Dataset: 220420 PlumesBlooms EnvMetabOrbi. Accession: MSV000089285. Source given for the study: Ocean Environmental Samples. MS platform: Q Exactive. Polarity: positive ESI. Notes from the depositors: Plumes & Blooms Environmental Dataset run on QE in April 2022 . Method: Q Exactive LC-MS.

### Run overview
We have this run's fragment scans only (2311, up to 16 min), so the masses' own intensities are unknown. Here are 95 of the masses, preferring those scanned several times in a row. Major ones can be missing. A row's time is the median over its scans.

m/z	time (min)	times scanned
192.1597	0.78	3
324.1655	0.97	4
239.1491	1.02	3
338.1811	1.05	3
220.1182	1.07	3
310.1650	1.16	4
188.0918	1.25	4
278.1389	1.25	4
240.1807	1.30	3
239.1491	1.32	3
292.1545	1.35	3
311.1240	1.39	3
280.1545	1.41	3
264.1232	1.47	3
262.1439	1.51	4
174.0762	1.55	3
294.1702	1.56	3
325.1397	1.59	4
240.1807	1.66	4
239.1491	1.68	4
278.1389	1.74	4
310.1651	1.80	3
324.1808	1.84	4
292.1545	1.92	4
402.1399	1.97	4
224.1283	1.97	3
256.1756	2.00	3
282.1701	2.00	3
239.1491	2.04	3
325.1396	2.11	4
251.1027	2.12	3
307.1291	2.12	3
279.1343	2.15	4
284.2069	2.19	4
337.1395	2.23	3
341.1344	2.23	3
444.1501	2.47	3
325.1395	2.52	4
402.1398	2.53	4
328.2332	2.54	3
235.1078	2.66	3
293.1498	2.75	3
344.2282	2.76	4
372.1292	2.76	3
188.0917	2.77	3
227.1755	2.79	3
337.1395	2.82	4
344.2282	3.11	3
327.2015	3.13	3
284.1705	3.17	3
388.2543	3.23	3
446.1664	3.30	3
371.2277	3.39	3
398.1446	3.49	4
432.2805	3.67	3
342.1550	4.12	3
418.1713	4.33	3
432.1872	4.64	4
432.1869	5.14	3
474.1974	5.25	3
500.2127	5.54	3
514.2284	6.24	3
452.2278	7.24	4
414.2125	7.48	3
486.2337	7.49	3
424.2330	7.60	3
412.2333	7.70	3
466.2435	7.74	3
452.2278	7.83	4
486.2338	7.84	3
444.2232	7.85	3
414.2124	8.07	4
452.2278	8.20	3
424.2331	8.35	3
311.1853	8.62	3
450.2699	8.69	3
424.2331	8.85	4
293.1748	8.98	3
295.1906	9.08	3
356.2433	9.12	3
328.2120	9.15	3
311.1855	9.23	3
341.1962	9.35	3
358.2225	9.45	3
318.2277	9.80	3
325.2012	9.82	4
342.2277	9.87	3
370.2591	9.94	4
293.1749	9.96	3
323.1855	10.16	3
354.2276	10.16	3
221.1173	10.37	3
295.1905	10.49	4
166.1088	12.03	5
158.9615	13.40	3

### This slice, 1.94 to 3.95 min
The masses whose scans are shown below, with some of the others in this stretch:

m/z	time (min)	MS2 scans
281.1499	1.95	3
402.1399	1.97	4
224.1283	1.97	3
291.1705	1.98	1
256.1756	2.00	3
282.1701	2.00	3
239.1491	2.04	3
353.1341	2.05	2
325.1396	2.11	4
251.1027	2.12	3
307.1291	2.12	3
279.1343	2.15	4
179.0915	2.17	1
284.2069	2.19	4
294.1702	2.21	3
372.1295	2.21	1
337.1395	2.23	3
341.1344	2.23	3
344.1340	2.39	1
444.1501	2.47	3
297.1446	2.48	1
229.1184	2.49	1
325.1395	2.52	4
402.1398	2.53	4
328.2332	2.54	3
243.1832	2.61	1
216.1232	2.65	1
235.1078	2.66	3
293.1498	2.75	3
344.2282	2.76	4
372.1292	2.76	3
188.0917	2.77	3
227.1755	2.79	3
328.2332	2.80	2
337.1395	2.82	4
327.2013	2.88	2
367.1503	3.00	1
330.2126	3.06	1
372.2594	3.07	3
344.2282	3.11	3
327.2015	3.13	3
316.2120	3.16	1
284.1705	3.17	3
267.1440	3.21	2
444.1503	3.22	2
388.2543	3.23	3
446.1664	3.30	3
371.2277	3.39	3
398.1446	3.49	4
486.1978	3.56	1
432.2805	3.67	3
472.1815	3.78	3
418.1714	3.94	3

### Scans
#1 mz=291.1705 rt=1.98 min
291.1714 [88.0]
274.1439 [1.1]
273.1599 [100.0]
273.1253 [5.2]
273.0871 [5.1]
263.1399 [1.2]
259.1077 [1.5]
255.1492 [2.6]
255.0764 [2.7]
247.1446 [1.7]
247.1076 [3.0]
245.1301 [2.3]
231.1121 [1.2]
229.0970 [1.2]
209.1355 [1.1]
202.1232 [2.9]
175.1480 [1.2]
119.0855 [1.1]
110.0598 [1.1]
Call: Ion formula C16H23N2O3+; adduct and structure open.
Assigned peaks: 291.1714 = precursor | 273.1599 = C16H21N2O2+ (loss of H2O)

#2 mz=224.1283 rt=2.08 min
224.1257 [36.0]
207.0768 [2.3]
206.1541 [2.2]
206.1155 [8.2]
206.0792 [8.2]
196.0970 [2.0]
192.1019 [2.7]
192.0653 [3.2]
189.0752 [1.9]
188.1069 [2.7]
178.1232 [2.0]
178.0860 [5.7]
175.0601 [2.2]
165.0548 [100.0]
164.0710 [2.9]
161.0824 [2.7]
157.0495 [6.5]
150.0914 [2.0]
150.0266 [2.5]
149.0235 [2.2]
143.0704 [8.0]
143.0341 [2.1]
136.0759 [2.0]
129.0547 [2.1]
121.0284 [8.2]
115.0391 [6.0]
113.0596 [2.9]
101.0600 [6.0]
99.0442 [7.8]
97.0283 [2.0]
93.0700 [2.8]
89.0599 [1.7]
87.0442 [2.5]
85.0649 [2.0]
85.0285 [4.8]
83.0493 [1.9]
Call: Ion formula C12H18NO3+; adduct and structure open. Class: Benzene and substituted derivatives.
Assigned peaks: 224.1257 = precursor | 178.0860 = C10H12NO2+ (loss of C2H6O) | 165.0548 = C9H9O3+ (loss of C3H9N) | 143.0704 = C7H11O3+ (loss of C5H7N) | 121.0284 = C7H5O2+ | 115.0391 = C5H7O3+ | 101.0600 = C5H9O2+ | 99.0442 = C5H7O2+ | 85.0285 = C4H5O2+

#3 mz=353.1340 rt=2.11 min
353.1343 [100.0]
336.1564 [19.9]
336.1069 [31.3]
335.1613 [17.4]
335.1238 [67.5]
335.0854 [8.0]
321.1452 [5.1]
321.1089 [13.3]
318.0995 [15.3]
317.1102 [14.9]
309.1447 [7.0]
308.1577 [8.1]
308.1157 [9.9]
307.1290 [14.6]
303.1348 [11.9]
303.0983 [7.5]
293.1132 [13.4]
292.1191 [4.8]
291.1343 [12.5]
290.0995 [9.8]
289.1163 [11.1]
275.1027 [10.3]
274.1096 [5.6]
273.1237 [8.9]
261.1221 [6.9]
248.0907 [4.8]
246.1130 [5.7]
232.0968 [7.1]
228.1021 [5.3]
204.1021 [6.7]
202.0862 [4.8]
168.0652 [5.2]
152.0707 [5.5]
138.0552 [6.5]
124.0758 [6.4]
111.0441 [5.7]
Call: Ion formula C16H21N2O7+; adduct and structure open.
Assigned peaks: 353.1343 = precursor | 335.1238 = C16H19N2O6+ (loss of H2O) | 321.1089 = C15H17N2O6+ (loss of CH4O) | 309.1447 = C15H21N2O5+ (loss of CO2) | 307.1290 = C15H19N2O5+ (loss of CH2O2) | 303.0983 = C15H15N2O5+ | 293.1132 = C14H17N2O5+ (loss of C2H4O2) | 292.1191 = C15H18NO5+ (loss of CH3NO2) | 291.1343 = C15H19N2O4+ (loss of CH2O3) | 289.1163 = C12H19NO7+• | 275.1027 = C14H15N2O4+ (loss of C2H6O3) | 273.1237 = C15H17N2O3+ (loss of CH4O4) | 246.1130 = C14H16NO3+ | 232.0968 = C13H14NO3+ | 228.1021 = C14H14NO2+ | 204.1021 = C12H14NO2+ | 202.0862 = C12H12NO2+ | 168.0652 = C8H10NO3+ | 152.0707 = C8H10NO2+ | 138.0552 = C7H8NO2+ | 124.0758 = C7H10NO+ | 111.0441 = C6H7O2+

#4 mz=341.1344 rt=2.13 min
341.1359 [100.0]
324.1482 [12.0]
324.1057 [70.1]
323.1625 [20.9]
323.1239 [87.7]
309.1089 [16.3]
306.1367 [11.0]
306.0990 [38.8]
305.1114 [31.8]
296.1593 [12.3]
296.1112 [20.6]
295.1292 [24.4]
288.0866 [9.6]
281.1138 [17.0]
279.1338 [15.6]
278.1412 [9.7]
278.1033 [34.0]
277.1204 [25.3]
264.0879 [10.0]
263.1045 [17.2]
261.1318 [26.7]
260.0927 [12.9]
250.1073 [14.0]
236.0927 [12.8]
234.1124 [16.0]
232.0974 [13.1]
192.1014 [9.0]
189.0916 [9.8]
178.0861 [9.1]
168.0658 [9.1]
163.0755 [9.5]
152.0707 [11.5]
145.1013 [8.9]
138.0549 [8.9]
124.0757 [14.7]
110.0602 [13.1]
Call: Ion formula C15H21N2O7+; adduct and structure open.
Assigned peaks: 341.1359 = precursor | 323.1239 = C15H19N2O6+ (loss of H2O) | 309.1089 = C14H17N2O6+ (loss of CH4O) | 295.1292 = C14H19N2O5+ (loss of CH2O2) | 288.0866 = C15H14NO5+ (loss of 2 H2O + NH3) | 281.1138 = C13H17N2O5+ (loss of C2H4O2) | 279.1338 = C14H19N2O4+ (loss of CH2O3) | 278.1033 = C14H16NO5+ (loss of CH5NO2) | 264.0879 = C13H14NO5+ (loss of C2H7NO2) | 260.0927 = C14H14NO4+ | 250.1073 = C13H16NO4+ (loss of C2H5NO3) | 236.0927 = C12H14NO4+ | 234.1124 = C13H16NO3+ | 232.0974 = C13H14NO3+ | 192.1014 = C11H14NO2+ | 189.0916 = C12H13O2+ | 178.0861 = C10H12NO2+ | 168.0658 = C8H10NO3+ | 163.0755 = C10H11O2+ | 152.0707 = C8H10NO2+ | 145.1013 = C11H13+ | 138.0549 = C7H8NO2+ | 124.0757 = C7H10NO+ | 110.0602 = C6H8NO+

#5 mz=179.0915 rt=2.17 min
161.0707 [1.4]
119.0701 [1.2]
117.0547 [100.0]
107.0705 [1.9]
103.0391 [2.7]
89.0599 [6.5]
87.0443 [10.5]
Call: Ion C7H15O5+, likely [M+H]+ of C7H14O5; structure open.
Candidates for C7H14O5 [M+H]+, with the chance of each: 2-(2-hydroxyethoxy)ethyl 2-methoxyacetate, COCC(=O)OCCOCCO 0.17 | not listed 0.83
Assigned peaks: 117.0547 = C5H9O3+ (loss of C2H6O2) | 89.0599 = C4H9O2+ (loss of C3H6O3) | 87.0443 = C4H7O2+ (loss of C3H8O3)

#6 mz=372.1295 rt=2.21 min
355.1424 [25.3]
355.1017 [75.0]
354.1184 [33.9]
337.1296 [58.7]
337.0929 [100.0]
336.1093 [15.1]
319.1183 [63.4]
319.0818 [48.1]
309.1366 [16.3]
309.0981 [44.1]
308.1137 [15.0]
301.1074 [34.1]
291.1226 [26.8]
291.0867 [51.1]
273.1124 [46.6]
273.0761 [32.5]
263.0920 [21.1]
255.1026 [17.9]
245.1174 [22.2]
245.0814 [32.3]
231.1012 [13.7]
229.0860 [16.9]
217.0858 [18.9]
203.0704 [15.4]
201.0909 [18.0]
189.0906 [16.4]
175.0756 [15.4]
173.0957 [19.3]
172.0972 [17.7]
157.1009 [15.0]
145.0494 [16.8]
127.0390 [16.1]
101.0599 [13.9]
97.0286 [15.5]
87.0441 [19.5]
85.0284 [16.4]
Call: Ion formula C16H22NO9+; adduct and structure open.
Assigned peaks: 355.1017 = C16H19O9+ (loss of NH3) | 354.1184 = C16H20NO8+ (loss of H2O) | 337.0929 = C16H17O8+ (loss of H2O + NH3) | 319.0818 = C16H15O7+ (loss of 2 H2O + NH3) | 309.0981 = C15H17O7+ (loss of CH5NO2) | 308.1137 = C15H18NO6+ (loss of CH2O2 + H2O) | 291.0867 = C15H15O6+ | 273.0761 = C15H13O5+ | 263.0920 = C14H15O5+ | 245.1174 = C15H17O3+ | 245.0814 = C14H13O4+ | 231.1012 = C14H15O3+ | 229.0860 = C14H13O3+ | 217.0858 = C13H13O3+ | 203.0704 = C12H11O3+ | 201.0909 = C13H13O2+ | 189.0906 = C12H13O2+ | 175.0756 = C11H11O2+ | 173.0957 = C12H13O+ | 172.0972 = C8H14NO3+ | 157.1009 = C12H13+ | 145.0494 = C6H9O4+ | 127.0390 = C6H7O3+ | 101.0599 = C5H9O2+ | 97.0286 = C5H5O2+ | 87.0441 = C4H7O2+ | 85.0284 = C4H5O2+

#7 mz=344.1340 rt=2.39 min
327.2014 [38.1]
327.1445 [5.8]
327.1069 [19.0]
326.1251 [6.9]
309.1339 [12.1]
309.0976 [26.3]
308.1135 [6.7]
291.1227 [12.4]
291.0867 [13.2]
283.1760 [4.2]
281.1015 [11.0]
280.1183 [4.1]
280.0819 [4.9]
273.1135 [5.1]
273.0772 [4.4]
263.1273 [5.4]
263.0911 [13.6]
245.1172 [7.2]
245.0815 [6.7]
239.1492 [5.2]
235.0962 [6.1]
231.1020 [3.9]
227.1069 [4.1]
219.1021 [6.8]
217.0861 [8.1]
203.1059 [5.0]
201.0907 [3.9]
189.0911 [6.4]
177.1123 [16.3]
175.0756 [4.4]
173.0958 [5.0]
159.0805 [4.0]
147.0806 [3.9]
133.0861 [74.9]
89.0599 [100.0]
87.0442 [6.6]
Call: Ion C15H22NO8+, likely [M+NH4]+ of C15H18O8; structure open.
Assigned peaks: 327.1069 = C15H19O8+ (loss of NH3) | 309.0976 = C15H17O7+ (loss of H2O + NH3) | 308.1135 = C15H18NO6+ (loss of 2 H2O) | 291.0867 = C15H15O6+ (loss of 2 H2O + NH3) | 281.1015 = C14H17O6+ (loss of CH5NO2) | 280.1183 = C14H18NO5+ (loss of CH2O2 + H2O) | 280.0819 = C13H14NO6+ | 263.0911 = C14H15O5+ | 245.0815 = C14H13O4+ | 235.0962 = C13H15O4+ | 219.1021 = C13H15O3+ | 217.0861 = C13H13O3+ | 203.1059 = C13H15O2+ | 189.0911 = C12H13O2+ | 177.1123 = C8H17O4+ | 175.0756 = C11H11O2+ | 173.0958 = C12H13O+ | 133.0861 = C6H13O3+ | 89.0599 = C4H9O2+ | 87.0442 = C4H7O2+

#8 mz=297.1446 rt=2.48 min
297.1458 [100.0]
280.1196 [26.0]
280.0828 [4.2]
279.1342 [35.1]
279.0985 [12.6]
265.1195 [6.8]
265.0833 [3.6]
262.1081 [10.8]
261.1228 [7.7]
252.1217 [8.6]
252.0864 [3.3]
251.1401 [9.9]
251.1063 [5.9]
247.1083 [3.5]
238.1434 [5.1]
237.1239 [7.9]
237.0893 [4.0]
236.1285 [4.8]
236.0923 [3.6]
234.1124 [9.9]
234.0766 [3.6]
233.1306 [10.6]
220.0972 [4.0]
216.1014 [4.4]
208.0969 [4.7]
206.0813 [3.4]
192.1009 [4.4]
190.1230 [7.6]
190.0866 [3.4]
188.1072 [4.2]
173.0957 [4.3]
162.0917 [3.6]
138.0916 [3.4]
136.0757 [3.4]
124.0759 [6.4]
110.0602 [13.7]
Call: Ion formula C14H21N2O5+; adduct and structure open.
Assigned peaks: 297.1458 = precursor | 279.1342 = C14H19N2O4+ (loss of H2O) | 265.1195 = C13H17N2O4+ (loss of CH4O) | 262.1081 = C14H16NO4+ (loss of H2O + NH3) | 261.1228 = C14H17N2O3+ (loss of 2 H2O) | 252.0864 = C12H14NO5+ (loss of C2H7N) | 251.1401 = C13H19N2O3+ (loss of CH2O2) | 247.1083 = C13H15N2O3+ | 238.1434 = C13H20NO3+ (loss of CHNO2) | 237.1239 = C12H17N2O3+ (loss of C2H4O2) | 236.1285 = C13H18NO3+ (loss of CH3NO2) | 236.0923 = C12H14NO4+ (loss of C2H7NO) | 234.1124 = C13H16NO3+ (loss of CH5NO2) | 234.0766 = C12H12NO4+ | 220.0972 = C12H14NO3+ (loss of C2H7NO2) | 216.1014 = C13H14NO2+ | 208.0969 = C11H14NO3+ (loss of C3H7NO2) | 206.0813 = C11H12NO3+ (loss of C3H9NO2) | 190.1230 = C12H16NO+ | 190.0866 = C11H12NO2+ | 188.1072 = C12H14NO+ | 173.0957 = C12H13O+ | 162.0917 = C10H12NO+ | 138.0916 = C8H12NO+ | 136.0757 = C8H10NO+ | 124.0759 = C7H10NO+ | 110.0602 = C6H8NO+

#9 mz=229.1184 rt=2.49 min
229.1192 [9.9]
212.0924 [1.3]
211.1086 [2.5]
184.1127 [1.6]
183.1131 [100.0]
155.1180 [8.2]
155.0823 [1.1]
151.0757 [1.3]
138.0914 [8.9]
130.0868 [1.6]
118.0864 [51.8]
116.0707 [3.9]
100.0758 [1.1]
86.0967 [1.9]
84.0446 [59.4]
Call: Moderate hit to Pyroglutamylvaline, CC(C)C(NC(=O)C1CCC(=O)N1)C(=O)O; C10H16N2O4 as [M+H]+. The formula is firmer than the structure. (Organic acids and derivatives > Carboxylic acids and derivatives).
Assigned peaks: 229.1192 = precursor | 211.1086 = C10H15N2O3+ (loss of H2O) | 183.1131 = C9H15N2O2+ (loss of CH2O2) | 155.1180 = C8H15N2O+ (loss of C2H2O3) | 138.0914 = C8H12NO+ (loss of C2H5NO3) | 118.0864 = C5H12NO2+ | 116.0707 = C5H10NO2+ | 100.0758 = C5H10NO+ | 86.0967 = C5H12N+ | 84.0446 = C4H6NO+

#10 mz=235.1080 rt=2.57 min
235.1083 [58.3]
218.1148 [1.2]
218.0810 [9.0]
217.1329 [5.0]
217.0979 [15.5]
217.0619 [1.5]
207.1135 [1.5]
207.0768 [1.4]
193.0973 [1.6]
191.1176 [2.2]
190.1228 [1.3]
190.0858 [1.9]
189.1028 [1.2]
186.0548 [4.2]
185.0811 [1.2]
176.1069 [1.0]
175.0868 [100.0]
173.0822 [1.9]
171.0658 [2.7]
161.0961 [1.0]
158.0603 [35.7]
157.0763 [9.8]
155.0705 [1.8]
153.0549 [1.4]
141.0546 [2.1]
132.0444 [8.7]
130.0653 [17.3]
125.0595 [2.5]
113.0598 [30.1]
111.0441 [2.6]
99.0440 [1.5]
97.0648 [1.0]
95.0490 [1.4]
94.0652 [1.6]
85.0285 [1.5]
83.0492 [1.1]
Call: Ion formula C12H15N2O3+; adduct and structure open. This scan alone may not settle the call.
Assigned peaks: 235.1083 = precursor | 218.0810 = C12H12NO3+ (loss of NH3) | 217.0979 = C12H13N2O2+ (loss of H2O) | 186.0548 = C11H8NO2+ | 175.0868 = C10H11N2O+ (loss of C2H4O2) | 158.0603 = C10H8NO+ (loss of C2H7NO2) | 157.0763 = C10H9N2+ (loss of C2H6O3) | 132.0444 = C8H6NO+ | 130.0653 = C9H8N+ | 113.0598 = C6H9O2+

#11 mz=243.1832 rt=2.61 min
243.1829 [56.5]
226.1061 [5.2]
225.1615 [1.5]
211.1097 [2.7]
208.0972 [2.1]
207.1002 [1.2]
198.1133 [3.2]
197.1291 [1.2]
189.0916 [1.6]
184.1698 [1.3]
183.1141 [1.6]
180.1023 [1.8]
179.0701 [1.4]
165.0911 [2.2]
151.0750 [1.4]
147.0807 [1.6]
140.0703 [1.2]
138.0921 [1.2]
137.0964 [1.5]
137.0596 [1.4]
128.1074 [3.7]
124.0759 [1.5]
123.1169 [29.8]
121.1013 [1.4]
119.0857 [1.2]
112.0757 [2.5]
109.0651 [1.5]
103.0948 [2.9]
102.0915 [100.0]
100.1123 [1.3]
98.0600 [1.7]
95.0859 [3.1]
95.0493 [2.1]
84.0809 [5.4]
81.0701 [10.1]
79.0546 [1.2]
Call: Small ions: 123.1169 C9H15+, 102.0915 C5H12NO+, 84.0809 C5H10N+, 81.0701 C6H9+. No formula scored well. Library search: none.

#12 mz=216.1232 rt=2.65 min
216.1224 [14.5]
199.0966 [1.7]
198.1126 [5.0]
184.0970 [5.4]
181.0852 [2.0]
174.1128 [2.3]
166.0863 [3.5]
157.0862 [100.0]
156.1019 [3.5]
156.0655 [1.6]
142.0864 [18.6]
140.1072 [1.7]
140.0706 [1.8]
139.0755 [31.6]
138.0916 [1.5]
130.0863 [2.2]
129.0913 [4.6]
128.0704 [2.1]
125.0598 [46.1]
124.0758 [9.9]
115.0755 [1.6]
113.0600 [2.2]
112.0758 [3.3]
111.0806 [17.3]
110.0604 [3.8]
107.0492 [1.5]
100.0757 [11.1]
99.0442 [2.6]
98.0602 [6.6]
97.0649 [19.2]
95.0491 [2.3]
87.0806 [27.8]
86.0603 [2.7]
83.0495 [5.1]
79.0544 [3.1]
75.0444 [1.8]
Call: Ion formula C10H18NO4+; adduct and structure open.
Assigned peaks: 216.1224 = precursor | 198.1126 = C10H16NO3+ (loss of H2O) | 184.0970 = C9H14NO3+ (loss of CH4O) | 157.0862 = C8H13O3+ (loss of C2H5NO) | 142.0864 = C7H12NO2+ (loss of C3H6O2) | 139.0755 = C8H11O2+ (loss of C2H7NO2) | 129.0913 = C7H13O2+ (loss of C3H5NO2) | 125.0598 = C7H9O2+ (loss of C3H9NO2) | 124.0758 = C7H10NO+ (loss of C3H8O3) | 111.0806 = C7H11O+ | 100.0757 = C5H10NO+ | 98.0602 = C5H8NO+ | 97.0649 = C6H9O+ | 87.0806 = C5H11O+ | 83.0495 = C5H7O+

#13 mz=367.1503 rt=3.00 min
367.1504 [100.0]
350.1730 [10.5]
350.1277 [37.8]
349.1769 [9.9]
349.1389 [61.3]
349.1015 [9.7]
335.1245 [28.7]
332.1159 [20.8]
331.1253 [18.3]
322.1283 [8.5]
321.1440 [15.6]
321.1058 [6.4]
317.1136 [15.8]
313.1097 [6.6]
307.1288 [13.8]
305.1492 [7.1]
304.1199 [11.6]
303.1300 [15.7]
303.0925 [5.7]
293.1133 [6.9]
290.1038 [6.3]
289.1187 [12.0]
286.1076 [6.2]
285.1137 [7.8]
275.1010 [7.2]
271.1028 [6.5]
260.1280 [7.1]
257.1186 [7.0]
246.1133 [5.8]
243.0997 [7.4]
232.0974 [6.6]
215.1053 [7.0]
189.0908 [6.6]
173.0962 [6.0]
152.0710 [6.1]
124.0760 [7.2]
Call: Ion formula C17H23N2O7+; adduct and structure open.
Assigned peaks: 367.1504 = precursor | 349.1389 = C17H21N2O6+ (loss of H2O) | 335.1245 = C16H19N2O6+ (loss of CH4O) | 322.1283 = C16H20NO6+ (loss of CH3NO) | 321.1440 = C16H21N2O5+ (loss of CH2O2) | 317.1136 = C16H17N2O5+ | 307.1288 = C15H19N2O5+ (loss of C2H4O2) | 305.1492 = C16H21N2O4+ (loss of CH2O3) | 293.1133 = C14H17N2O5+ (loss of C3H6O2) | 289.1187 = C15H17N2O4+ (loss of C2H6O3) | 286.1076 = C16H16NO4+ | 275.1010 = C11H17NO7+• | 260.1280 = C15H18NO3+ | 246.1133 = C14H16NO3+ | 232.0974 = C13H14NO3+ | 189.0908 = C12H13O2+ | 173.0962 = C12H13O+ | 152.0710 = C8H10NO2+ | 124.0760 = C7H10NO+

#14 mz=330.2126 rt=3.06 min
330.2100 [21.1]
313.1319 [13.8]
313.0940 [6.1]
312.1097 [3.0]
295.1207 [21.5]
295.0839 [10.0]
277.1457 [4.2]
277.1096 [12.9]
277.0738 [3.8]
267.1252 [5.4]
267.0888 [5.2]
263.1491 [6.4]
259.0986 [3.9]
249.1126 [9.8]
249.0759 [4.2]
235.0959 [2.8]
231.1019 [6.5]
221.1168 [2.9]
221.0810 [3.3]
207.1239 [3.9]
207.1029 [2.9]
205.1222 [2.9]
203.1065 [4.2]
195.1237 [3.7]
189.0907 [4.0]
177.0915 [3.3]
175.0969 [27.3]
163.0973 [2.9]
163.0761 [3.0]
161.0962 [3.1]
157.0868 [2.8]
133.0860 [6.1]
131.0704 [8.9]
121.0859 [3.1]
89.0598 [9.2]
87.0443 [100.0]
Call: Ion formula C13H32NO8+; adduct and structure open. This ion alone may not settle the call.
Assigned peaks: 330.2100 = precursor | 263.1491 = C12H23O6+ | 175.0969 = C8H15O4+ | 133.0860 = C6H13O3+ | 131.0704 = C6H11O3+ | 89.0598 = C4H9O2+ | 87.0443 = C4H7O2+

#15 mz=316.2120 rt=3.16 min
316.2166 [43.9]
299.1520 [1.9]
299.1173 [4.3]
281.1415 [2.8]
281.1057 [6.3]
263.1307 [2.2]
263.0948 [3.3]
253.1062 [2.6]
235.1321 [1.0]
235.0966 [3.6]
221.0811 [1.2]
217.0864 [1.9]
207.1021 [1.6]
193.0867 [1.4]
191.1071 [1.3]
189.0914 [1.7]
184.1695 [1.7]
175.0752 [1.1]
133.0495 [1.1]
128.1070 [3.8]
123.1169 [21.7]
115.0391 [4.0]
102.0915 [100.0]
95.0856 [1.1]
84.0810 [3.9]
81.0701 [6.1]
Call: Ion C16H30NO5+, likely [M+H]+ of C16H29NO5; structure open.
Assigned peaks: 123.1169 = C9H15+ | 115.0391 = C5H7O3+ | 102.0915 = C5H12NO+ | 81.0701 = C6H9+

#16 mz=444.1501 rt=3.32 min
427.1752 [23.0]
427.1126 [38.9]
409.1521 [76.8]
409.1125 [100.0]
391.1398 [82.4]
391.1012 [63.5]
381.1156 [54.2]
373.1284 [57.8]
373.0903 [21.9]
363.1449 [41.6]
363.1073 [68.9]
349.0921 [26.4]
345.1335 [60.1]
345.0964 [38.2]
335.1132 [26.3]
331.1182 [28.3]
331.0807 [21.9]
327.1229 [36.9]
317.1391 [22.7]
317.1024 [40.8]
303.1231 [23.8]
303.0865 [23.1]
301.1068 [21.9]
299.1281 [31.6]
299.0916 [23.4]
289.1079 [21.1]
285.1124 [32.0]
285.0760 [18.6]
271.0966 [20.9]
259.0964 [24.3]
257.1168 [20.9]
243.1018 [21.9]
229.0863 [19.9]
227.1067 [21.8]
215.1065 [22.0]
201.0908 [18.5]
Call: Ion C19H26NO11+, likely [M+NH4]+ of C19H22O11; structure open.
Assigned peaks: 409.1125 = C19H21O10+ (loss of H2O + NH3) | 363.1073 = C18H19O8+ | 349.0921 = C17H17O8+ | 345.0964 = C18H17O7+ | 335.1132 = C17H19O7+ | 331.1182 = C18H19O6+ | 331.0807 = C17H15O7+ | 317.1391 = C18H21O5+ | 317.1024 = C17H17O6+ | 303.1231 = C17H19O5+ | 303.0865 = C16H15O6+ | 301.1068 = C17H17O5+ | 299.1281 = C18H19O4+ | 299.0916 = C17H15O5+ | 289.1079 = C16H17O5+ | 285.1124 = C17H17O4+ | 285.0760 = C16H13O5+ | 271.0966 = C16H15O4+ | 259.0964 = C15H15O4+ | 257.1168 = C16H17O3+ | 243.1018 = C15H15O3+ | 229.0863 = C14H13O3+ | 227.1067 = C15H15O2+ | 215.1065 = C14H15O2+ | 201.0908 = C13H13O2+

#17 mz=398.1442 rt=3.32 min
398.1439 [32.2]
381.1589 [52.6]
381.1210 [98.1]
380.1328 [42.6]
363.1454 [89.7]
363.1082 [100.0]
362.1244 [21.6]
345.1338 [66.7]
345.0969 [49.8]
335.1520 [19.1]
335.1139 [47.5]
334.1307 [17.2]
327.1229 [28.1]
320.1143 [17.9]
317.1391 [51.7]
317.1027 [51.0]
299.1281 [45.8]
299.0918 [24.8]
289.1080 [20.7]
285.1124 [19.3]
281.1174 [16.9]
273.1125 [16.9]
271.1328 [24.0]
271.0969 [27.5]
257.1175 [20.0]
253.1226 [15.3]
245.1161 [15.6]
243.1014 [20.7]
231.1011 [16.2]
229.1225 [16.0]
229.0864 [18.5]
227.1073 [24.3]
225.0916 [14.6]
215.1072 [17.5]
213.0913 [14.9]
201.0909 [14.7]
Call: Ion formula C18H24NO9+; adduct and structure open.
Assigned peaks: 398.1439 = precursor | 363.1082 = C18H19O8+ (loss of H2O + NH3) | 362.1244 = C18H20NO7+ (loss of 2 H2O) | 345.0969 = C18H17O7+ (loss of 2 H2O + NH3) | 335.1139 = C17H19O7+ (loss of CH5NO2) | 317.1027 = C17H17O6+ | 299.0918 = C17H15O5+ | 289.1080 = C16H17O5+ | 285.1124 = C17H17O4+ | 273.1125 = C16H17O4+ | 271.1328 = C17H19O3+ | 271.0969 = C16H15O4+ | 257.1175 = C16H17O3+ | 253.1226 = C17H17O2+ | 243.1014 = C15H15O3+ | 231.1011 = C14H15O3+ | 229.1225 = C15H17O2+ | 229.0864 = C14H13O3+ | 227.1073 = C15H15O2+ | 225.0916 = C15H13O2+ | 215.1072 = C14H15O2+ | 213.0913 = C14H13O2+ | 201.0909 = C13H13O2+

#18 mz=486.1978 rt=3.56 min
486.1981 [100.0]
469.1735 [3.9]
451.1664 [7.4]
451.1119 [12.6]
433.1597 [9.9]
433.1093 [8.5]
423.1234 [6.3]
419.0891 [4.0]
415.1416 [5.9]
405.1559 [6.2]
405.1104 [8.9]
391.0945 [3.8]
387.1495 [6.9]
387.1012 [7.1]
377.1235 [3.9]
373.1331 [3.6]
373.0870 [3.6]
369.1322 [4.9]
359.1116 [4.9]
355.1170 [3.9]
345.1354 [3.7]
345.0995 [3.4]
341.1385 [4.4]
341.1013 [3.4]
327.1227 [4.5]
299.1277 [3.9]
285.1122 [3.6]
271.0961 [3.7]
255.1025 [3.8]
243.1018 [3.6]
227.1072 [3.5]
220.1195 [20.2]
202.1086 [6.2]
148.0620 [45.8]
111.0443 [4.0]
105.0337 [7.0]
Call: Small ions: 148.0620 C6H6N5+, 111.0443 C6H7O2+. Tentative formulas, best first: C23H28N5O7+ 0.08. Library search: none.

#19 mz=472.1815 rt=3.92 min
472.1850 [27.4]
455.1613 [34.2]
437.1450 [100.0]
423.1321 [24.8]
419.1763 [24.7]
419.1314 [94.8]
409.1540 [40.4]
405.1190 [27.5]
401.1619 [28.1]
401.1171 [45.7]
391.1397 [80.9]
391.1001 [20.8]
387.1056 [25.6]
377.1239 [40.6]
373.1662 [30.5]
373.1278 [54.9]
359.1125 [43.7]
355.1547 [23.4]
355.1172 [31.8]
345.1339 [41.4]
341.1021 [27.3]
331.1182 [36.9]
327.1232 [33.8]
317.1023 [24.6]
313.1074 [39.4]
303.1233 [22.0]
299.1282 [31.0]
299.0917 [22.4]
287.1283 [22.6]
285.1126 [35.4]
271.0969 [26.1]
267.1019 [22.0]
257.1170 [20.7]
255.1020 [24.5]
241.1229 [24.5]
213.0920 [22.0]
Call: Ion C21H30NO11+, likely [M+NH4]+ of C21H26O11; structure open.
Assigned peaks: 472.1850 = precursor | 437.1450 = C21H25O10+ (loss of H2O + NH3) | 405.1190 = C20H21O9+ | 391.1397 = C20H23O8+ | 377.1239 = C19H21O8+ | 373.1278 = C20H21O7+ | 359.1125 = C19H19O7+ | 355.1172 = C20H19O6+ | 345.1339 = C19H21O6+ | 341.1021 = C19H17O6+ | 331.1182 = C18H19O6+ | 327.1232 = C19H19O5+ | 313.1074 = C18H17O5+ | 303.1233 = C17H19O5+ | 299.1282 = C18H19O4+ | 287.1283 = C17H19O4+ | 257.1170 = C16H17O3+ | 255.1020 = C16H15O3+ | 241.1229 = C16H17O2+ | 213.0920 = C14H13O2+

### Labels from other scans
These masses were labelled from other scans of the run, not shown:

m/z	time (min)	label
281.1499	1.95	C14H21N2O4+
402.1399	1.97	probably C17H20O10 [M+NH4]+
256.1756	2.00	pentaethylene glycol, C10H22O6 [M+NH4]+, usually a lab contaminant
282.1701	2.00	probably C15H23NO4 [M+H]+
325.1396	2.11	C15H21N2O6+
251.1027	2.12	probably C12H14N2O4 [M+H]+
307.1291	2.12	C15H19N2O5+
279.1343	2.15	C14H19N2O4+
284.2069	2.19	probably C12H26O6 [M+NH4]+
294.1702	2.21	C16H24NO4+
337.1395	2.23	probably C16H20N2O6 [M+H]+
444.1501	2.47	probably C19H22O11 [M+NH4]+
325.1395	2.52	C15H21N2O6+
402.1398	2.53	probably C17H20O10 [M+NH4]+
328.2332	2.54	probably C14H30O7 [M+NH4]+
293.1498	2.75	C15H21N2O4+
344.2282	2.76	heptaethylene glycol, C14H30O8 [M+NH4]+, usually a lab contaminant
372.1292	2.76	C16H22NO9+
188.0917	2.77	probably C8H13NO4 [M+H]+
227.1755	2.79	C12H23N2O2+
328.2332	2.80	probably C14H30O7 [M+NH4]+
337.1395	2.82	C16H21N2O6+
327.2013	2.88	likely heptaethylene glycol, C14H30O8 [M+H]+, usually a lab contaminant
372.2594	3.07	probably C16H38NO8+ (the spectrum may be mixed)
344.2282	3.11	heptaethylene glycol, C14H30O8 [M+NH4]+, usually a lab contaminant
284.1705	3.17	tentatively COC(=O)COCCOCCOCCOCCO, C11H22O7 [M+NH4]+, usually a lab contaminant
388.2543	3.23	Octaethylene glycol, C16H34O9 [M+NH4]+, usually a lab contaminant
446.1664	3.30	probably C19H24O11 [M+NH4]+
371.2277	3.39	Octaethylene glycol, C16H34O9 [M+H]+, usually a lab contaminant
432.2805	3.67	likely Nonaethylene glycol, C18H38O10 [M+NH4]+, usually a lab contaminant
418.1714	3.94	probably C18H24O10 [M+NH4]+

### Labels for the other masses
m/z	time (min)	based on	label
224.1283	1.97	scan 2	C12H18NO3+
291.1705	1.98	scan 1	C16H23N2O3+
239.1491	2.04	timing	probably [M+H]+ of the molecule that gives 256.1756 (pentaethylene glycol), usually a lab contaminant
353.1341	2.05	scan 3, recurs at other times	C16H21N2O7+ (perhaps background, or a peak's tail)
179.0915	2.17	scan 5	probably C7H14O5 [M+H]+
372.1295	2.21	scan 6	C16H22NO9+
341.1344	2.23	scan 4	C15H21N2O7+
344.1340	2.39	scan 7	probably C15H18O8 [M+NH4]+
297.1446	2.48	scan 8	C14H21N2O5+
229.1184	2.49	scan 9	tentatively Pyroglutamylvaline or an isomer, C10H16N2O4 [M+H]+
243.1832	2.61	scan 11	not assigned
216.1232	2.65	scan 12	C10H18NO4+
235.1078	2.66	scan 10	probably C12H15N2O3+
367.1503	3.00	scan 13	C17H23N2O7+
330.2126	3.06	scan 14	probably C13H32NO8+
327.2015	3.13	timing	probably [M+H]+ of the molecule that gives 344.2282 (heptaethylene glycol), usually a lab contaminant
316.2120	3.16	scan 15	probably C16H29NO5 [M+H]+
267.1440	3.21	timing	probably [M+H]+ of the molecule that gives 284.1705 (tentatively COC(=O)COCCOCCOCCOCCO), usually a lab contaminant
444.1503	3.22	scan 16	probably C19H22O11 [M+NH4]+
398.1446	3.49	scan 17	C18H24NO9+
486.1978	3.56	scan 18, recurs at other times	not assigned (perhaps background, or a peak's tail)
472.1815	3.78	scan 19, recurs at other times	probably C21H26O11 [M+NH4]+ (perhaps background, or a peak's tail)

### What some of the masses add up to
- At 2.00 min, 2 masses probably come from one molecule, pentaethylene glycol (C10H22O6), usually a lab contaminant: 256.1756 [M+NH4]+ and 239.1491 [M+H]+.
- At 3.11 min, 2 masses probably come from one molecule, heptaethylene glycol (C14H30O8), usually a lab contaminant: 344.2282 [M+NH4]+ and 327.2015 [M+H]+.
- At 3.17 min, 2 masses probably come from one molecule, tentatively COC(=O)COCCOCCOCCOCCO (C11H22O7), usually a lab contaminant: 284.1705 [M+NH4]+ and 267.1440 [M+H]+.